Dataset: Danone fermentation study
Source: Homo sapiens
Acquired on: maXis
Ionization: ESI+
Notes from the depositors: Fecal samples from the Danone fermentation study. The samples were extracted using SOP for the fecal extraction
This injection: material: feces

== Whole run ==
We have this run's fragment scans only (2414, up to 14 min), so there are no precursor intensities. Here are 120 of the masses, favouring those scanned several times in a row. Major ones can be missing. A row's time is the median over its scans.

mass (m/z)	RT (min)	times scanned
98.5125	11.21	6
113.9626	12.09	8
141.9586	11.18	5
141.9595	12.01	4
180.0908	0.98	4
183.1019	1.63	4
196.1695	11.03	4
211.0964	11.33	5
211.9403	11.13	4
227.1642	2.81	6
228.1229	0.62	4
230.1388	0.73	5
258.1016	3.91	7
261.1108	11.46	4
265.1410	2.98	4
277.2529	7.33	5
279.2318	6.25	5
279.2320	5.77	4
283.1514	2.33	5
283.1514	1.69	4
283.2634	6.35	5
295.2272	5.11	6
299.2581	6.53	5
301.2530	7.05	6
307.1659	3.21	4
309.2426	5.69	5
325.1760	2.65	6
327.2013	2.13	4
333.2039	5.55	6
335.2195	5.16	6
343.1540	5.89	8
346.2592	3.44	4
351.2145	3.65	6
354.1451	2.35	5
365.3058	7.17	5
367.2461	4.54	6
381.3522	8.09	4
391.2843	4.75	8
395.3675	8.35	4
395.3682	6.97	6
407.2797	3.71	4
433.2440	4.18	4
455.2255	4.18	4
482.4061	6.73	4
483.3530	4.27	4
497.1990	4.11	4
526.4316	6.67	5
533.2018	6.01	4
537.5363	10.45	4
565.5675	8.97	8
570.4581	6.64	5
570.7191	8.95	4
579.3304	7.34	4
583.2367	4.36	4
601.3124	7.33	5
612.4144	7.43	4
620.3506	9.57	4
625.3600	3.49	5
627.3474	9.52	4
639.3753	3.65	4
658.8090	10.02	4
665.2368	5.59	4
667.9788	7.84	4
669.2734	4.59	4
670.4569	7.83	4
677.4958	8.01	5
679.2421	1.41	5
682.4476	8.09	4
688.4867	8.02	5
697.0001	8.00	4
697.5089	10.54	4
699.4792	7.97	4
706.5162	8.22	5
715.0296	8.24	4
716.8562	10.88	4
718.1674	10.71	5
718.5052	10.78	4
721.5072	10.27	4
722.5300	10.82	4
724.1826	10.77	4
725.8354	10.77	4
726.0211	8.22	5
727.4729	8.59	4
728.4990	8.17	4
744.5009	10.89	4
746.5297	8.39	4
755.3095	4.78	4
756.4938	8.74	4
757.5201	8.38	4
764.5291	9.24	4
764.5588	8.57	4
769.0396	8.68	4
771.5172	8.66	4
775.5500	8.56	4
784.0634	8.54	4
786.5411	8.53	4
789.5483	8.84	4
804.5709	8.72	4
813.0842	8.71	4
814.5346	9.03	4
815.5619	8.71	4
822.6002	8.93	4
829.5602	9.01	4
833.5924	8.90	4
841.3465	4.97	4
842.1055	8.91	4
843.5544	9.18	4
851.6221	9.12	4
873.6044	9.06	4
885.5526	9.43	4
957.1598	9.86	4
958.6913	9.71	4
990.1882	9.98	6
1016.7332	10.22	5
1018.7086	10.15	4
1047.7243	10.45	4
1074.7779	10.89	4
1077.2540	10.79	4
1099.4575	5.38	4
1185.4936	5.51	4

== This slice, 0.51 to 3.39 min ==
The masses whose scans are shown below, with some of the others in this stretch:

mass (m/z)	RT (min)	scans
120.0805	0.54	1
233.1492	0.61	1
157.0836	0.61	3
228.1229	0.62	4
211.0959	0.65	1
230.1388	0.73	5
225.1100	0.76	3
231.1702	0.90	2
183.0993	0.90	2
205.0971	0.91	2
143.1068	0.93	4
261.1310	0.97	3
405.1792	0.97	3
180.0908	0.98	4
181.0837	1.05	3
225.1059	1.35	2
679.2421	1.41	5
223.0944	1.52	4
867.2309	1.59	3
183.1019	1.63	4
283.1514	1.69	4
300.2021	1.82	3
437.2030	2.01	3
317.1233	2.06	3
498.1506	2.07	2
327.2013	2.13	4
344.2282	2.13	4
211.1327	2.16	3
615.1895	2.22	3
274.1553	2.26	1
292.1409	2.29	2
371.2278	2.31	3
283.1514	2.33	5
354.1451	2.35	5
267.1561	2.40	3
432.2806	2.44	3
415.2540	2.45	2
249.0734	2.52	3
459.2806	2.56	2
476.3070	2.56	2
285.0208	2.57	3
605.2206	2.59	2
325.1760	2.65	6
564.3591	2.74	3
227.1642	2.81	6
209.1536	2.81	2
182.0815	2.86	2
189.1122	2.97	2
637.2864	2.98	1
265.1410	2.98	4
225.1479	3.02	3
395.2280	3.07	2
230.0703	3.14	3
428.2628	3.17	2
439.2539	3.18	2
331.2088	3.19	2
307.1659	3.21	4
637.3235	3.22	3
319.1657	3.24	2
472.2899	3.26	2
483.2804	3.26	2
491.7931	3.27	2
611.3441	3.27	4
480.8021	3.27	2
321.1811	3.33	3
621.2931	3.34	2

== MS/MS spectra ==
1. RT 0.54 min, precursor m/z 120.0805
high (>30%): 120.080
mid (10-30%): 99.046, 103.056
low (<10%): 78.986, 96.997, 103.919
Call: Ion formula probably C8H10N+. This scan alone may not settle the call.

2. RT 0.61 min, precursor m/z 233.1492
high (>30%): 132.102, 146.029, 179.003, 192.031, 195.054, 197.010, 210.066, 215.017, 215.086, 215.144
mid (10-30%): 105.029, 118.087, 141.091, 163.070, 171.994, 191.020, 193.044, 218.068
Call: The ion is C10H21N2O4+. This scan alone may not settle the call.

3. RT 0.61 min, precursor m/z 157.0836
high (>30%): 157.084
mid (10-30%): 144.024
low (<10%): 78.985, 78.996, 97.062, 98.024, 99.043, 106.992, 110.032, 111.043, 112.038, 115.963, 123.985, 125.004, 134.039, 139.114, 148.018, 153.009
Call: Precursor loses C2H6O to 111.043, C2H4O2 to 97.062. Fragments with one fitting formula: 98.024 C4H4NO2+.

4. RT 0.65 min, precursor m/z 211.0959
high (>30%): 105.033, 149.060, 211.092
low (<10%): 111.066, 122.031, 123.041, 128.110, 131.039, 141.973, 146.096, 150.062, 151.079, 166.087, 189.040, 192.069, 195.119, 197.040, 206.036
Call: [M+H]+ of C11H14O4, probably 2-(2-Hydroxyethoxy)ethyl benzoate, O=C(OCCOCCO)c1ccccc1. Class: Benzene and substituted derivatives. This scan alone may not settle the call.
Possible structures for C11H14O4 [M+H]+ (probability): 2-(2-Hydroxyethoxy)ethyl benzoate, O=C(OCCOCCO)c1ccccc1: 71%; other: 29%
Peak formulas, by exact mass: 149.060 = C9H9O2+ (C2H6O2 lost); 105.033 = C7H5O+ benzoyl

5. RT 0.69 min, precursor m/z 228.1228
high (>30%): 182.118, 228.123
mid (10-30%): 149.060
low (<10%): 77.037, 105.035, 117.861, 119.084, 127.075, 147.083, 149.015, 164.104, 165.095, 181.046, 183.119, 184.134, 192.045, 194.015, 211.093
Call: Comes out with scan 4, and the two masses fit one molecule, C11H14O4, as [M+H]+ there and [M+NH4]+ here. The ion is then C11H18NO4+.
Peak formulas, by exact mass: 228.123 = precursor; 184.134 = C10H18NO2+ (CO2 lost); 182.118 = C10H16NO2+ (CH2O2 lost); 149.060 = C9H9O2+; 127.075 = C7H11O2+

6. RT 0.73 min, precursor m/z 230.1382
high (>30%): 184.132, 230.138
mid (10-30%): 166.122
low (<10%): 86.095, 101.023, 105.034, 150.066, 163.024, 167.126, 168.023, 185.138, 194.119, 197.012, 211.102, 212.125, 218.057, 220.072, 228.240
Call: Likely formula C11H19NO4 ([M+H]+, ion C11H20NO4+). Class: Carboxylic acids and derivatives. This scan alone may not settle the call.
Peak formulas, by exact mass: 230.138 = precursor; 184.132 = C10H18NO2+ (CH2O2 lost); 166.122 = C10H16NO+ (CH2O2 + H2O lost); 105.034 = C7H5O+

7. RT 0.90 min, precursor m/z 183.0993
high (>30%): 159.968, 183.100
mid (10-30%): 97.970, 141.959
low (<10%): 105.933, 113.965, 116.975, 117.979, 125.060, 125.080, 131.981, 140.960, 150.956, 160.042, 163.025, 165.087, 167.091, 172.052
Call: Likely inorganic or metal-containing ion. This scan alone may not settle the call.

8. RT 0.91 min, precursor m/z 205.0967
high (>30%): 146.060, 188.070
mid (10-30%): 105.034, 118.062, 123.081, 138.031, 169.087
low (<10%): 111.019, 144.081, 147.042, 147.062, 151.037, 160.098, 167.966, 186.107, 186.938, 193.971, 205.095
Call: [M+H]+ of C11H12N2O2, probably 2-(1H-indol-3-ylmethylamino)acetic acid, O=C(O)CNCc1c[nH]c2ccccc12.
Possible structures for C11H12N2O2 [M+H]+ (probability): 2-(1H-indol-3-ylmethylamino)acetic acid, O=C(O)CNCc1c[nH]c2ccccc12: 77%; Tryptophan, NC(Cc1c[nH]c2ccccc12)C(=O)O: 18%; other: 5%
Peak formulas, by exact mass: 205.095 = precursor; 188.070 = C11H10NO2+ (NH3 lost); 146.060 = C9H8NO+ (C2H5NO lost); 144.081 = C10H10N+ (CH3NO2 lost); 123.081 = C8H11O+ (C3H2N2O lost); 111.019 = C4H3N2O2+ (C7H10 lost); 105.034 = C7H5O+

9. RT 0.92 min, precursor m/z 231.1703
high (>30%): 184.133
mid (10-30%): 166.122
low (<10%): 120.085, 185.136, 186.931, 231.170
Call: Likely formula C11H22N2O3 ([M+H]+, ion C11H23N2O3+). This scan alone may not settle the call.
Peak formulas, by exact mass: 231.170 = precursor; 184.133 = C10H18NO2+ (CH5NO lost); 166.122 = C10H16NO+

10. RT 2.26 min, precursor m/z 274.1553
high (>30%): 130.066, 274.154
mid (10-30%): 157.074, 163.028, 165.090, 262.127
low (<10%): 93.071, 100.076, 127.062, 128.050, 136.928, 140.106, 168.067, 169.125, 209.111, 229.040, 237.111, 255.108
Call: Tentative formulas, best first: C15H20N3O2+ 0.11. Fragments with one fitting formula: 130.066 C9H8N+, 128.050 C9H6N+, 100.076 C5H10NO+. Often a marker: 130.066 (indole methylene); isomers are possible.

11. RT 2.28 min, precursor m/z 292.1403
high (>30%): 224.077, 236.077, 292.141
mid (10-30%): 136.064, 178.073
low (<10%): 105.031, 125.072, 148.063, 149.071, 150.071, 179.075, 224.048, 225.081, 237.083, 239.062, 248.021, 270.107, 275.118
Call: Tentative formulas, best first: C13H26NO2S2+ 0.19. Precursor loses C4H8 to 236.077, C5H8 to 224.077.

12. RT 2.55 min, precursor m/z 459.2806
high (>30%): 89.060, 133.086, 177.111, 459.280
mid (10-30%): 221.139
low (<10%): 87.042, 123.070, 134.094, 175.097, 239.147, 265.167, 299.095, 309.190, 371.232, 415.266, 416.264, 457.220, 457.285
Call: [M+H]+ of C20H42O11, probably decaethylene glycol, OCCOCCOCCOCCOCCOCCOCCOCCOCCOCCO. Class: Organooxygen compounds. This scan alone may not settle the call.
Possible structures for C20H42O11 [M+H]+ (probability): decaethylene glycol, OCCOCCOCCOCCOCCOCCOCCOCCOCCOCCO: 77%; other: 23%
Peak formulas, by exact mass: 459.280 = precursor; 309.190 = C14H29O7+; 221.139 = C10H21O5+; 175.097 = C8H15O4+; 133.086 = C6H13O3+; 89.060 = C4H9O2+

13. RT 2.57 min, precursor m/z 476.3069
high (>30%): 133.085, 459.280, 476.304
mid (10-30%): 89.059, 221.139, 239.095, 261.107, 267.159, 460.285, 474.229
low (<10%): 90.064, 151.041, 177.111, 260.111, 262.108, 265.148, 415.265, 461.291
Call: Appears at about the same time as scan 12, and the two masses fit one molecule, C20H42O11, as [M+H]+ there and [M+NH4]+ here. [M+NH4]+ of C20H42O11: decaethylene glycol, OCCOCCOCCOCCOCCOCCOCCOCCOCCOCCO.
Possible structures for C20H42O11 [M+NH4]+ (probability): decaethylene glycol, OCCOCCOCCOCCOCCOCCOCCOCCOCCOCCO: 98%; other: 2%
Peak formulas, by exact mass: 476.304 = precursor; 459.280 = C20H43O11+ (NH3 lost); 221.139 = C10H21O5+; 133.085 = C6H13O3+

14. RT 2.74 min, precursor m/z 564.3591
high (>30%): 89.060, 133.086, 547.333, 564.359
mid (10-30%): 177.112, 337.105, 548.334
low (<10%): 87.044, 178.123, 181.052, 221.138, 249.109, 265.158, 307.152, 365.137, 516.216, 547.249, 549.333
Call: [M+NH4]+ of C24H50O13: dodecaethylene glycol, OCCOCCOCCOCCOCCOCCOCCOCCOCCOCCOCCOCCO. Class: Organooxygen compounds.
Possible structures for C24H50O13 [M+NH4]+ (probability): dodecaethylene glycol, OCCOCCOCCOCCOCCOCCOCCOCCOCCOCCOCCOCCO: 92%; other: 8%
Peak formulas, by exact mass: 564.359 = precursor; 547.333 = C24H51O13+ (NH3 lost); 178.123 = C11H16NO+; 177.112 = C8H17O4+; 133.086 = C6H13O3+; 89.060 = C4H9O2+; 87.044 = C4H7O2+

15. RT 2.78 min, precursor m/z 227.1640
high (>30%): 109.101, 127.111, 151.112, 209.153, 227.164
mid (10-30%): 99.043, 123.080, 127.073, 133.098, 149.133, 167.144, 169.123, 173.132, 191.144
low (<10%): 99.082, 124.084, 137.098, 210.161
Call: The ion is C13H23O3+.
Peak formulas, by exact mass: 227.164 = precursor; 209.153 = C13H21O2+ (H2O lost); 191.144 = C13H19O+ (2 H2O lost); 173.132 = C13H17+ (3 H2O lost); 169.123 = C10H17O2+ (C3H6O lost); 151.112 = C10H15O+ (C3H8O2 lost); 149.133 = C11H17+ (C2H6O3 lost); 127.111 = C8H15O+; 123.080 = C8H11O+; 109.101 = C8H13+; 99.043 = C5H7O2+

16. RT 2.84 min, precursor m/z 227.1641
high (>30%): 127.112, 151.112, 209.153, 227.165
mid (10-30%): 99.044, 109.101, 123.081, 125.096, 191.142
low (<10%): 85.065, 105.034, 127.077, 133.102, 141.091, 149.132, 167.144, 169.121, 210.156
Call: Likely formula C13H22O3 ([M+H]+, ion C13H23O3+).
Possible structures for C13H22O3 [M+H]+ (probability): 6,6-dimethyl-2,5,10-undecanetrione, CC(=O)CCCC(C)(C)C(=O)CCC(C)=O: 19%; other: 81%
Peak formulas, by exact mass: 227.165 = precursor; 209.153 = C13H21O2+ (H2O lost); 167.144 = C11H19O+ (C2H4O2 lost); 151.112 = C10H15O+ (C3H8O2 lost); 149.132 = C11H17+ (C2H6O3 lost); 141.091 = C8H13O2+ (C5H10O lost); 133.102 = C10H13+; 127.112 = C8H15O+; 125.096 = C8H13O+; 123.081 = C8H11O+; 109.101 = C8H13+; 105.034 = C7H5O+; 99.044 = C5H7O2+; 85.065 = C5H9O+

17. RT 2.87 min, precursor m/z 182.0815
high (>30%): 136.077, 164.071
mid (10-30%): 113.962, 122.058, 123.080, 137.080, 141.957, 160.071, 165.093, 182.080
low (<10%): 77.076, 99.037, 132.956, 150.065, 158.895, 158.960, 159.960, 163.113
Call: Likely formula C9H11NO3 ([M+H]+, ion C9H12NO3+).
Possible structures for C9H11NO3 [M+H]+ (probability): Adrenalone, CNCC(=O)c1ccc(O)c(O)c1: 15%; 2-(3-ethenyl-2-oxopyrrolidin-1-yl)prop-2-enoic acid, C=CC1CCN(C(=C)C(=O)O)C1=O: 4%; other: 81%
Peak formulas, by exact mass: 182.080 = precursor; 164.071 = C9H10NO2+ (H2O lost); 136.077 = C8H10NO+ (CH2O2 lost); 123.080 = C8H11O+ (CHNO2 lost)

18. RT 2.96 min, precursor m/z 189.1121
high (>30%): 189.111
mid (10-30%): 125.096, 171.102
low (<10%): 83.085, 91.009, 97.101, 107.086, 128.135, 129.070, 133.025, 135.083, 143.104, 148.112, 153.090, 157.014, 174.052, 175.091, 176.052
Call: Level 2: Azelaic acid | C9H16O4 | [M+H]+ | O=C(O)CCCCCCCC(=O)O In shorthand, FA 9:1;O2.
Peak formulas, by exact mass: 189.111 = precursor; 171.102 = C9H15O3+ (H2O lost); 153.090 = C9H13O2+ (2 H2O lost); 125.096 = C8H13O+ (CH2O2 + H2O lost); 107.086 = C8H11+; 97.101 = C7H13+ (C2H4O4 lost); 83.085 = C6H11+

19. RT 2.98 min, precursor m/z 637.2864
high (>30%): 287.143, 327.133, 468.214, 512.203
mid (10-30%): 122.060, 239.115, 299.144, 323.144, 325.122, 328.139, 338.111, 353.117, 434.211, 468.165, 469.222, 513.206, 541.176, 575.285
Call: Fragments with one fitting formula: 122.060 C7H8NO+.

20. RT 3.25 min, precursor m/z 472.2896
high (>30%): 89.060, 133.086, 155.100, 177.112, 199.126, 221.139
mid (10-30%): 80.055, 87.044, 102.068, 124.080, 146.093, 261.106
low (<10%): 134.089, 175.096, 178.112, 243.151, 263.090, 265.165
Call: The ion is C24H42NO8+. This scan alone may not settle the call.
Peak formulas, by exact mass: 265.165 = C12H25O6+; 221.139 = C10H21O5+; 177.112 = C8H17O4+; 175.096 = C8H15O4+; 133.086 = C6H13O3+; 89.060 = C4H9O2+; 87.044 = C4H7O2+

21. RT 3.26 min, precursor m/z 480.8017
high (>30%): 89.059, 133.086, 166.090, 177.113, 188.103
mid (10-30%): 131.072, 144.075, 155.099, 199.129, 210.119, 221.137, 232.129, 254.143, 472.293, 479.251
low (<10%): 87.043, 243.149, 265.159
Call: Fragments with one fitting formula: 133.086 C6H13O3+, 89.059 C4H9O2+, 87.043 C4H7O2+. Often a marker: 133.086 (polyethylene glycol unit), 89.059 (polyethylene glycol unit); isomers are possible.

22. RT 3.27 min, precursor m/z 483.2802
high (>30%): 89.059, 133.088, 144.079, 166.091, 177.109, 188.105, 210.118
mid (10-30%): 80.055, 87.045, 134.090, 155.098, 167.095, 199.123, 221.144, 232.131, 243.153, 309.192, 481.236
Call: Fragments with one fitting formula: 89.059 C4H9O2+, 87.045 C4H7O2+. Often a marker: 89.059 (polyethylene glycol unit); isomers are possible.

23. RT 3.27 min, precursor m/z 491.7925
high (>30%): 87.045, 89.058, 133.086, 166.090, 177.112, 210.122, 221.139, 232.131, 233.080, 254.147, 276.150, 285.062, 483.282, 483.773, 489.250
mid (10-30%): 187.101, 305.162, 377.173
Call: Fragments with one fitting formula: 133.086 C6H13O3+, 87.045 C4H7O2+. Often a marker: 133.086 (polyethylene glycol unit); isomers are possible.

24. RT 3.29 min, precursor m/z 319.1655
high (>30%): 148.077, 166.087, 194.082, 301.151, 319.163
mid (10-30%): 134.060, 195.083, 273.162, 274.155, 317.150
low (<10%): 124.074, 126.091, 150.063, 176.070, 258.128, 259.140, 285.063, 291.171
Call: Ion formula probably C17H23N2O4+. This scan alone may not settle the call.
Peak formulas, by exact mass: 319.163 = precursor; 291.171 = C16H23N2O3+ (CO lost); 194.082 = C10H12NO3+; 176.070 = C10H10NO2+; 166.087 = C9H12NO2+; 134.060 = C8H8NO+; 126.091 = C7H12NO+

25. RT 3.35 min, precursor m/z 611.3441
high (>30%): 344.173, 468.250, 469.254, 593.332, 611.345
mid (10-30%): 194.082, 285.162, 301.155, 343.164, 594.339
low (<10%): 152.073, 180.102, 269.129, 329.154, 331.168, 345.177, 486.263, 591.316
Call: Likely formula C33H46N4O7 ([M+H]+, ion C33H47N4O7+).
Possible structures for C33H46N4O7 [M+H]+ (probability): CCC1C(C=C2NC(Cc3[nH]c(CC4NC(=O)C(C(C)O)=C4C)c(C)c3CCC(=O)O)=C(CCC(=O)O)C2C)NC(=O)C1C: 6%; CC=C1C(O)NC(Cc2[nH]c(C=c3[nH]c(=C(O)C4NC(=O)C(C)C4CC)c(C)c3CCC(=O)O)c(CCC(=O)O)c2C)C1C: 6%; other: 88%
Peak formulas, by exact mass: 611.345 = precursor; 594.339 = C33H46N4O6+•; 593.332 = C33H45N4O6+ (H2O lost); 486.263 = C31H36NO4+; 468.250 = C26H34N3O5+; 344.173 = C19H24N2O4+•; 343.164 = C19H23N2O4+; 329.154 = C23H21O2+; 301.155 = C17H21N2O3+; 269.129 = C16H17N2O2+; 180.102 = C10H14NO2+

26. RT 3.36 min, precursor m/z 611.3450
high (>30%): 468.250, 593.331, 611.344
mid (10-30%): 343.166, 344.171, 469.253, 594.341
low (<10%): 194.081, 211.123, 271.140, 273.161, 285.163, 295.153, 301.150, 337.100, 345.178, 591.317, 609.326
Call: Likely formula C33H46N4O7 ([M+H]+, ion C33H47N4O7+). Class: Tetrapyrroles and derivatives.
Possible structures for C33H46N4O7 [M+H]+ (probability): CCC1C(C=C2NC(Cc3[nH]c(CC4NC(=O)C(C(C)O)=C4C)c(C)c3CCC(=O)O)=C(CCC(=O)O)C2C)NC(=O)C1C: 6%; CC=C1C(O)NC(Cc2[nH]c(C=c3[nH]c(=C(O)C4NC(=O)C(C)C4CC)c(C)c3CCC(=O)O)c(CCC(=O)O)c2C)C1C: 6%; other: 88%
Peak formulas, by exact mass: 611.344 = precursor; 594.341 = C33H46N4O6+•; 593.331 = C33H45N4O6+ (H2O lost); 468.250 = C26H34N3O5+; 344.171 = C16H26NO7+; 343.166 = C19H23N2O4+; 301.150 = C12H21N4O5+; 285.163 = C22H21+; 273.161 = C16H21N2O2+; 271.140 = C11H19N4O4+; 211.123 = C14H15N2+; 194.081 = C10H12NO3+

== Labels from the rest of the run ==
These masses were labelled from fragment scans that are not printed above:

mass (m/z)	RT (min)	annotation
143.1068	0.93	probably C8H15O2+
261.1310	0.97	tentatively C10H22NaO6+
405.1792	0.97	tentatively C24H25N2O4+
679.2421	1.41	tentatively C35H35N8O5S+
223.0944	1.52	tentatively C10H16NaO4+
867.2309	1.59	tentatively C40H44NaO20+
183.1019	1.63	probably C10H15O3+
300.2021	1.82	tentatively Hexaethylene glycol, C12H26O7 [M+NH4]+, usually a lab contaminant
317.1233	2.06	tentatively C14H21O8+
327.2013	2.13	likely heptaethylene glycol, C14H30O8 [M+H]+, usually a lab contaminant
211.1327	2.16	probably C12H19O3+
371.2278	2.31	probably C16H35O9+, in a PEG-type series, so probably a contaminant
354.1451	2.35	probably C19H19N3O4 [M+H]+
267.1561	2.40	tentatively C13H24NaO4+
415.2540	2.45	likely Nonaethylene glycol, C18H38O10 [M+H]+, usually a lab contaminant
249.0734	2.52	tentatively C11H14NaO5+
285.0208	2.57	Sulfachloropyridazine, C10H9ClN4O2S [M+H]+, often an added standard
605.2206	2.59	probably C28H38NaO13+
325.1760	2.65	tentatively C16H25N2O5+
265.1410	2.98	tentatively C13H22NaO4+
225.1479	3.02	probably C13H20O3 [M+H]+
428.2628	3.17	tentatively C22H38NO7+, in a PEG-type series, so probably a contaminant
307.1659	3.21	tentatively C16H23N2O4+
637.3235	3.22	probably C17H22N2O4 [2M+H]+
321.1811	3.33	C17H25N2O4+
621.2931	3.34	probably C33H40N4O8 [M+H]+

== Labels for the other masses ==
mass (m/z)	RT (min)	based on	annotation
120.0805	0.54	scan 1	tentatively C8H10N+
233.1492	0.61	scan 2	probably C10H21N2O4+
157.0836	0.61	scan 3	not assigned
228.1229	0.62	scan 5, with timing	probably [M+NH4]+ of the molecule that gives 211.0959 (likely 2-(2-Hydroxyethoxy)ethyl benzoate), usually a lab contaminant
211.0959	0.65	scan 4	likely 2-(2-Hydroxyethoxy)ethyl benzoate, C11H14O4 [M+H]+, usually a lab contaminant
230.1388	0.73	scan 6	probably C11H19NO4 [M+H]+
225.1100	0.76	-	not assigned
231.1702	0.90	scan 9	probably C11H22N2O3 [M+H]+
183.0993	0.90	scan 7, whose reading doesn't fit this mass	not assigned
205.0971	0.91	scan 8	likely 2-(1H-indol-3-ylmethylamino)acetic acid, C11H12N2O2 [M+H]+
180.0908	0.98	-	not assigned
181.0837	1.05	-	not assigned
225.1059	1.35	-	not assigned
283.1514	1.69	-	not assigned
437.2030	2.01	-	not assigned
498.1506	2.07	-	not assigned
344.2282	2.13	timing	probably [M+NH4]+ of the molecule that gives 327.2013 (likely heptaethylene glycol), usually a lab contaminant
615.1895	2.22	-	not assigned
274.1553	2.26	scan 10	not assigned
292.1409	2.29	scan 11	not assigned
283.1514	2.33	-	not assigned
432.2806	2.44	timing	probably [M+NH4]+ of the molecule that gives 415.2540 (likely Nonaethylene glycol), usually a lab contaminant
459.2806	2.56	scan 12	likely decaethylene glycol, C20H42O11 [M+H]+, usually a lab contaminant
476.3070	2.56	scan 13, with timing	probably [M+NH4]+ of the molecule that gives 459.2806 (likely decaethylene glycol), usually a lab contaminant
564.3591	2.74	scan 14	dodecaethylene glycol, C24H50O13 [M+NH4]+, usually a lab contaminant
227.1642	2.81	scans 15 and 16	probably C13H22O3 [M+H]+
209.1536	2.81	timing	probably [M+H-H2O]+ of the molecule that gives 227.1642 (C13H22O3)
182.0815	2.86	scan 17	probably C9H11NO3 [M+H]+
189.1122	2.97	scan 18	putatively Azelaic acid, C9H16O4 [M+H]+
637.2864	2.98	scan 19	not assigned
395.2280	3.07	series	likely an ethoxylated polymer, one of a series 44.026 Da apart in neutral mass
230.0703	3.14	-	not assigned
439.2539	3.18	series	likely an ethoxylated polymer, one of a series 44.026 Da apart in neutral mass
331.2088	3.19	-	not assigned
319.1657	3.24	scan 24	tentatively C17H23N2O4+
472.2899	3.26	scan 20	probably C24H42NO8+, in a PEG-type series, so probably a contaminant
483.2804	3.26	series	likely an ethoxylated polymer, one of a series 44.026 Da apart in neutral mass
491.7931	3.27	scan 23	not assigned
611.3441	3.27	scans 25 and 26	probably C33H46N4O7 [M+H]+
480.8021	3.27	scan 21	not assigned

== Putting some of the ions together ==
- At 0.65 min, 2 masses probably come from one molecule, likely 2-(2-Hydroxyethoxy)ethyl benzoate (C11H14O4), usually a lab contaminant: 211.0959 [M+H]+ and 228.1229 [M+NH4]+.
- At 2.13 min, 2 masses probably come from one molecule, likely heptaethylene glycol (C14H30O8), usually a lab contaminant: 327.2013 [M+H]+ and 344.2282 [M+NH4]+.
- At 2.45 min, 2 masses probably come from one molecule, likely Nonaethylene glycol (C18H38O10), usually a lab contaminant: 415.2540 [M+H]+ and 432.2806 [M+NH4]+.
- At 2.56 min, 2 masses probably come from one molecule, likely decaethylene glycol (C20H42O11), usually a lab contaminant: 459.2806 [M+H]+ and 476.3070 [M+NH4]+.
- At 2.81 min, 2 masses probably come from one molecule, C13H22O3: 227.1642 [M+H]+ and 209.1536 [M+H-H2O]+.